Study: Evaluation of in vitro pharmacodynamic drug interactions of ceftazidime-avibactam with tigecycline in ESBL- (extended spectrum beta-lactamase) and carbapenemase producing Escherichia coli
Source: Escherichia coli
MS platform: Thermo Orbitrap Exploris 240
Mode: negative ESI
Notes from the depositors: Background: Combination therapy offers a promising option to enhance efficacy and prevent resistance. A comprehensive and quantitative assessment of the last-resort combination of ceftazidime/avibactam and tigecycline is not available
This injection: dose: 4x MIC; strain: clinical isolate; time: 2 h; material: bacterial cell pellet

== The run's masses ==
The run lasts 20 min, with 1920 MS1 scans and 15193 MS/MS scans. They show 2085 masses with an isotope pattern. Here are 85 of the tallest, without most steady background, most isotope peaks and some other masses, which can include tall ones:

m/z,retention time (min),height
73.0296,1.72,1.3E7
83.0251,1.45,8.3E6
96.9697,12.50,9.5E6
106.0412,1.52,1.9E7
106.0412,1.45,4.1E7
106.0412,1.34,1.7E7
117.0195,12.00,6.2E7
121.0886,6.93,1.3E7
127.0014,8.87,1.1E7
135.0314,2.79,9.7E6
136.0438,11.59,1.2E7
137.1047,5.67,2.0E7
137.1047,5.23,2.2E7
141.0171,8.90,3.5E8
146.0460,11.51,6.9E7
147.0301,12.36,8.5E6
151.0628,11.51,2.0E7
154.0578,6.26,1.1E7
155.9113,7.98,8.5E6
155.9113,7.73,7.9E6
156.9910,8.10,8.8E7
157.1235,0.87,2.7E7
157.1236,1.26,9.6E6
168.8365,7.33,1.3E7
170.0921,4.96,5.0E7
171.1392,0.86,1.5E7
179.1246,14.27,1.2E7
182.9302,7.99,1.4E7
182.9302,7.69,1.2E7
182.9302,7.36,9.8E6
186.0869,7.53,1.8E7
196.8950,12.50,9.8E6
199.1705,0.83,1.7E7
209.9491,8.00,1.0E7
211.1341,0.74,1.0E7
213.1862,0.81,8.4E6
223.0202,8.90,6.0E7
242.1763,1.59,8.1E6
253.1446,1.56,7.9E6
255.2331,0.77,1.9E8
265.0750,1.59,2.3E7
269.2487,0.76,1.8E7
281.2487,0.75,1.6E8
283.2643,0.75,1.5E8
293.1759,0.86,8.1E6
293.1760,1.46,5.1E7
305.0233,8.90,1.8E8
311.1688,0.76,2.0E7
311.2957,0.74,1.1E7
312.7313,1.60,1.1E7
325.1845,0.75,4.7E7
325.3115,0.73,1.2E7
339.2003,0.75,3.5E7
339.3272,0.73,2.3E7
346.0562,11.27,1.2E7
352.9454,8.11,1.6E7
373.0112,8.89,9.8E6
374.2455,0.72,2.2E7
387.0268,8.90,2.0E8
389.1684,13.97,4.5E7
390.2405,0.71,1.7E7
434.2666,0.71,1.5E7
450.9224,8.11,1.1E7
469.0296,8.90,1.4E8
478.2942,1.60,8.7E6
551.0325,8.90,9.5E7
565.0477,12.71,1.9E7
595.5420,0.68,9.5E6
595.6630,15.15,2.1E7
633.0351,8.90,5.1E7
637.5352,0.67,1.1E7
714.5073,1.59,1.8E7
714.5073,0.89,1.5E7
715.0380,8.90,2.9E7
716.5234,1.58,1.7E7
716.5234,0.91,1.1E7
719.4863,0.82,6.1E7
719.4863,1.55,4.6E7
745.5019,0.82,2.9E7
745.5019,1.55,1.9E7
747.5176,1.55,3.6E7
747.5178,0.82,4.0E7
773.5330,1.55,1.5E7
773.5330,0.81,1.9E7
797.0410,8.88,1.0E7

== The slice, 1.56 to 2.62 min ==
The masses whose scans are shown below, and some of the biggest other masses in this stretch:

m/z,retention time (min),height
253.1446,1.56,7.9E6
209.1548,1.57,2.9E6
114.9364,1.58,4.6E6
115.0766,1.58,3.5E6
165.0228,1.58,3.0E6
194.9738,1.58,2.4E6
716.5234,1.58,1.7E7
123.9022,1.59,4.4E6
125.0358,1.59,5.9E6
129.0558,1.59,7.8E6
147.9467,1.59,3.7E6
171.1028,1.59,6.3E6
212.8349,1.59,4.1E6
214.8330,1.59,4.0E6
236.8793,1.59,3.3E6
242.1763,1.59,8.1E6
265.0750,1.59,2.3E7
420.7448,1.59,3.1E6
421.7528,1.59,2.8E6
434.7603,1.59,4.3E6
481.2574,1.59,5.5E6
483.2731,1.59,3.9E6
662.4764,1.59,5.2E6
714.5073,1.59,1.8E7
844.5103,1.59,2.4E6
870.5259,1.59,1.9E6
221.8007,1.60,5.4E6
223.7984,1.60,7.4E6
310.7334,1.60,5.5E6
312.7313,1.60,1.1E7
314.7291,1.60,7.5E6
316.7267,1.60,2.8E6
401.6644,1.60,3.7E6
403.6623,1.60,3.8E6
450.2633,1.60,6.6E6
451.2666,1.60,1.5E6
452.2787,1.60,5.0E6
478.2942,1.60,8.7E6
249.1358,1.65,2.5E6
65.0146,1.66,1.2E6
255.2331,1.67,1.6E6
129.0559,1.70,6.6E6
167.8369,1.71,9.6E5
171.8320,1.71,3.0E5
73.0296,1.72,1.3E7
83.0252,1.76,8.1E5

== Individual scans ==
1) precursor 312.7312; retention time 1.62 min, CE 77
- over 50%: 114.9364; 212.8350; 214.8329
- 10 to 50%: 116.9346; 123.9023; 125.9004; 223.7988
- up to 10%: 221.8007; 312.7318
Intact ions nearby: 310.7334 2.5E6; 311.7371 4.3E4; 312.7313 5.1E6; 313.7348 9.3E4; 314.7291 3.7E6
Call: Likely inorganic or metal-containing ion.

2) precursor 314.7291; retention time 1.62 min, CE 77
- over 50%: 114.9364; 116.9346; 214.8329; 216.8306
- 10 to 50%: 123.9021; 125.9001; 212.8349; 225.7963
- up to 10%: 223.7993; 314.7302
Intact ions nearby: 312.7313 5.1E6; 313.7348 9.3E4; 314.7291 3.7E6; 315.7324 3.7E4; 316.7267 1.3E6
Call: Likely inorganic or metal-containing ion.

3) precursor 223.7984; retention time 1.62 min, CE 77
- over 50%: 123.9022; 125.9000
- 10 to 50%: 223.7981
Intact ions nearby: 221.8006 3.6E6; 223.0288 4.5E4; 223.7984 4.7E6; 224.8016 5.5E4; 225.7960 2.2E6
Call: Likely inorganic or metal-containing ion. A better scan would help confirm this.

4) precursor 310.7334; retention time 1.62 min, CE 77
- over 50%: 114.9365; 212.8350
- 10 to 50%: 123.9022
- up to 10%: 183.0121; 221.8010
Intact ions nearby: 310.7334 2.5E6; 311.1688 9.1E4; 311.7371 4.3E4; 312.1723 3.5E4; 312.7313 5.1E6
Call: Likely inorganic or metal-containing ion.

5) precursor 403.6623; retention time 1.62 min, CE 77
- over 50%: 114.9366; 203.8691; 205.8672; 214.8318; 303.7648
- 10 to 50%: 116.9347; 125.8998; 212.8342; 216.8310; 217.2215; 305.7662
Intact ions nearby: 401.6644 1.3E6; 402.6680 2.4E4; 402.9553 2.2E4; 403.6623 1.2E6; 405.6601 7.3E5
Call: Likely inorganic or metal-containing ion.

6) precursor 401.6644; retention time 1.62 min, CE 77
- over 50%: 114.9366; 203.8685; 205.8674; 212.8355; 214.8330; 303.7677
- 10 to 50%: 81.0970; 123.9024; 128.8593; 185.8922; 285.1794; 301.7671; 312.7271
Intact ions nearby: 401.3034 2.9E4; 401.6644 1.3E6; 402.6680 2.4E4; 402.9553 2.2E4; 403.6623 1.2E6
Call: Likely inorganic or metal-containing ion.

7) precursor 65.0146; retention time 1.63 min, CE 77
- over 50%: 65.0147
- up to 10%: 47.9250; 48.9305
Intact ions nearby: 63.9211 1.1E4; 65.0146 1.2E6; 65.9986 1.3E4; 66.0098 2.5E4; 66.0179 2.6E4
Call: Ion formula C3HN2-; adduct and structure open. A better scan would help confirm this.

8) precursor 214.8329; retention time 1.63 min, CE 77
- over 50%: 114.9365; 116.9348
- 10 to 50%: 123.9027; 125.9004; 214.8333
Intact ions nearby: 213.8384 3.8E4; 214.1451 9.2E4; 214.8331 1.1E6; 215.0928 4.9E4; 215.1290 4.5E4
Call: Likely inorganic or metal-containing ion.

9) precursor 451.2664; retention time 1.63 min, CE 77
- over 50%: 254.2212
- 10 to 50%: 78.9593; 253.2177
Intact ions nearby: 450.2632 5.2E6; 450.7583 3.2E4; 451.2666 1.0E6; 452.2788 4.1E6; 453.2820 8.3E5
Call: Ion formula C21H41NO7P-; adduct and structure open. What was isolated is the M+1 isotope of that ion.

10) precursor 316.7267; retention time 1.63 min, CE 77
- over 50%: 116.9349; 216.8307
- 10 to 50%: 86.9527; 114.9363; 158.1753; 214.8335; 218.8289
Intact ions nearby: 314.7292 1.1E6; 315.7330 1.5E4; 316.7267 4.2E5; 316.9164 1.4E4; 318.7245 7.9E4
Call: Likely inorganic or metal-containing ion.

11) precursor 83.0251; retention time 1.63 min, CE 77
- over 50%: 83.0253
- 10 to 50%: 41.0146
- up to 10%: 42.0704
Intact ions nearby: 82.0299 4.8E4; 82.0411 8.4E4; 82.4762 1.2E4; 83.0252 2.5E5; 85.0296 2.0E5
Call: C3H3N2O-; most likely C3H4N2O as [M-H]-. No structure assigned. A better scan would help confirm this.
Chance of each structure for C3H4N2O [M-H]-: N-cyanoacetamide, CC(=O)NC#N 0.44; not listed 0.56

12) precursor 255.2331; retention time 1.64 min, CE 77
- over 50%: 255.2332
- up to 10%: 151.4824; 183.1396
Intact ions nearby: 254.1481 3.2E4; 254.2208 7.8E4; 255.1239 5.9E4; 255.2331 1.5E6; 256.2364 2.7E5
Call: Ion formula C16H31O2-; adduct and structure open. A better scan would help confirm this.
Assigned peaks: 255.2332: C16H31O2- (precursor); 183.1396: C11H19O2- (C5H12 lost)

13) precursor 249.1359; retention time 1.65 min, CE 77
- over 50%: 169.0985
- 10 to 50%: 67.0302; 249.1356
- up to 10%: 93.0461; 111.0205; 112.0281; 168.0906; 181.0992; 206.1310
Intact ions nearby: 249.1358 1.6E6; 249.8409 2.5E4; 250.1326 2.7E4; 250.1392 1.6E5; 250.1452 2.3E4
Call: [M-H]- of C12H18N4O2; a weak lead is Cyclo(histidyl-leucyl), CC(C)CC1NC(=O)C(Cc2cnc[nH]2)NC1=O or something close to it.
Assigned peaks: 249.1356: C12H17N4O2- (precursor); 206.1310: C11H16N3O- (HNCO lost); 181.0992: C9H13N2O2- (C3H4N2 lost); 169.0985: C8H13N2O2- (C4H4N2 lost); 111.0205: C4H3N2O2- (C8H14N2 lost); 93.0461: C5H5N2- (C7H12N2O2 lost); 67.0302: C3H3N2- (C9H14N2O2 lost)

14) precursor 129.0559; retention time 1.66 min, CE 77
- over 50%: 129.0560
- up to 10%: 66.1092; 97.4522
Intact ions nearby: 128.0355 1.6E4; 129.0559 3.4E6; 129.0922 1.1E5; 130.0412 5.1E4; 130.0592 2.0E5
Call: Ion formula C6H9O3-; adduct and structure open. A better scan would help confirm this.

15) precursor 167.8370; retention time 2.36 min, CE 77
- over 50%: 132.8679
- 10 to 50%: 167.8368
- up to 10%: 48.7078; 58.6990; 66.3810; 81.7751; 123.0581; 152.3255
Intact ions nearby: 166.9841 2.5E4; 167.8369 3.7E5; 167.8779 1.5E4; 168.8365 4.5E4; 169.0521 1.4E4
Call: Likely inorganic or metal-containing ion. A better scan would help confirm this.

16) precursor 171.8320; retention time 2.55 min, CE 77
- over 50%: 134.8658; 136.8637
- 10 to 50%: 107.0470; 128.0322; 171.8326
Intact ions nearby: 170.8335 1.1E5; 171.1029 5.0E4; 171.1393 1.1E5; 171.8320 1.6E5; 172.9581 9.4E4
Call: Likely inorganic or metal-containing ion.

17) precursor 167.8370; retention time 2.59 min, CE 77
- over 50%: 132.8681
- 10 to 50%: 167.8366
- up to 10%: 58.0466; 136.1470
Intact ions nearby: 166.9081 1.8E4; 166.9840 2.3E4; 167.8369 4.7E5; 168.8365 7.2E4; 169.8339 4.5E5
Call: Likely inorganic or metal-containing ion. A better scan would help confirm this.

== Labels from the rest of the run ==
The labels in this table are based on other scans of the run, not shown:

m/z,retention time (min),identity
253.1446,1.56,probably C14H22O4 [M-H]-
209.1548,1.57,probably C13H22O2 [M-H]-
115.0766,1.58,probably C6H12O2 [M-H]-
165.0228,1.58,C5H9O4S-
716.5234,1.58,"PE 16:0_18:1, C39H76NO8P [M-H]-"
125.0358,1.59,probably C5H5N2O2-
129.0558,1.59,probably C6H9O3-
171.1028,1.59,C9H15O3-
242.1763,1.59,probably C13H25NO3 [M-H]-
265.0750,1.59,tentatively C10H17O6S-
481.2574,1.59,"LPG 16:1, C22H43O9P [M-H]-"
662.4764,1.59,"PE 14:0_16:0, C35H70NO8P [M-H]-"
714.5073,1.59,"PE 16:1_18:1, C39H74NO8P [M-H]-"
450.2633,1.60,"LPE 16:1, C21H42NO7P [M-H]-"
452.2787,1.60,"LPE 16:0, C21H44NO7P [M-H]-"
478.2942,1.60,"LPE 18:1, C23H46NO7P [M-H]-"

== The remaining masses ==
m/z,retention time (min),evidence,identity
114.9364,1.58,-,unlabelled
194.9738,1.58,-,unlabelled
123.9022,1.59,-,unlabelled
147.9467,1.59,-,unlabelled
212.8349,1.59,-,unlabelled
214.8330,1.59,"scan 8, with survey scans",probably an isotope peak of 212.8349
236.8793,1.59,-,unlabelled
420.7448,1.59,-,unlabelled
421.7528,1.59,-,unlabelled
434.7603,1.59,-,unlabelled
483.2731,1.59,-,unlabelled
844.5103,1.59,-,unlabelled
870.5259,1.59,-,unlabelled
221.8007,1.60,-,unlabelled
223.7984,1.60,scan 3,probably an inorganic or metal-containing ion
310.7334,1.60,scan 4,probably an inorganic or metal-containing ion
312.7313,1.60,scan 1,probably an inorganic or metal-containing ion
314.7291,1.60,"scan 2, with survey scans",probably an isotope peak of 312.7313
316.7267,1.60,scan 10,probably an inorganic or metal-containing ion
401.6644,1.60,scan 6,probably an inorganic or metal-containing ion
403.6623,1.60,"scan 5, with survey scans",probably an isotope peak of 401.6644
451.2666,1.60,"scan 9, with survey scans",probably an isotope peak of 450.2633
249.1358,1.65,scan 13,"tentatively Cyclo(histidyl-leucyl) or an isomer, C12H18N4O2 [M-H]-"
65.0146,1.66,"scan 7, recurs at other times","probably C3HN2- (perhaps background, or a peak's tail)"
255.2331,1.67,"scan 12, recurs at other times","probably C16H31O2- (perhaps background, or a peak's tail)"
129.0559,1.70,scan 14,probably C6H9O3-
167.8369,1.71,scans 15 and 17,probably an inorganic or metal-containing ion
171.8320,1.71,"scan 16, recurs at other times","probably an inorganic or metal-containing ion (perhaps background, or a peak's tail)"
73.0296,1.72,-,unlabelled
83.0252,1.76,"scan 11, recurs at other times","probably C3H4N2O [M-H]- (perhaps background, or a peak's tail)"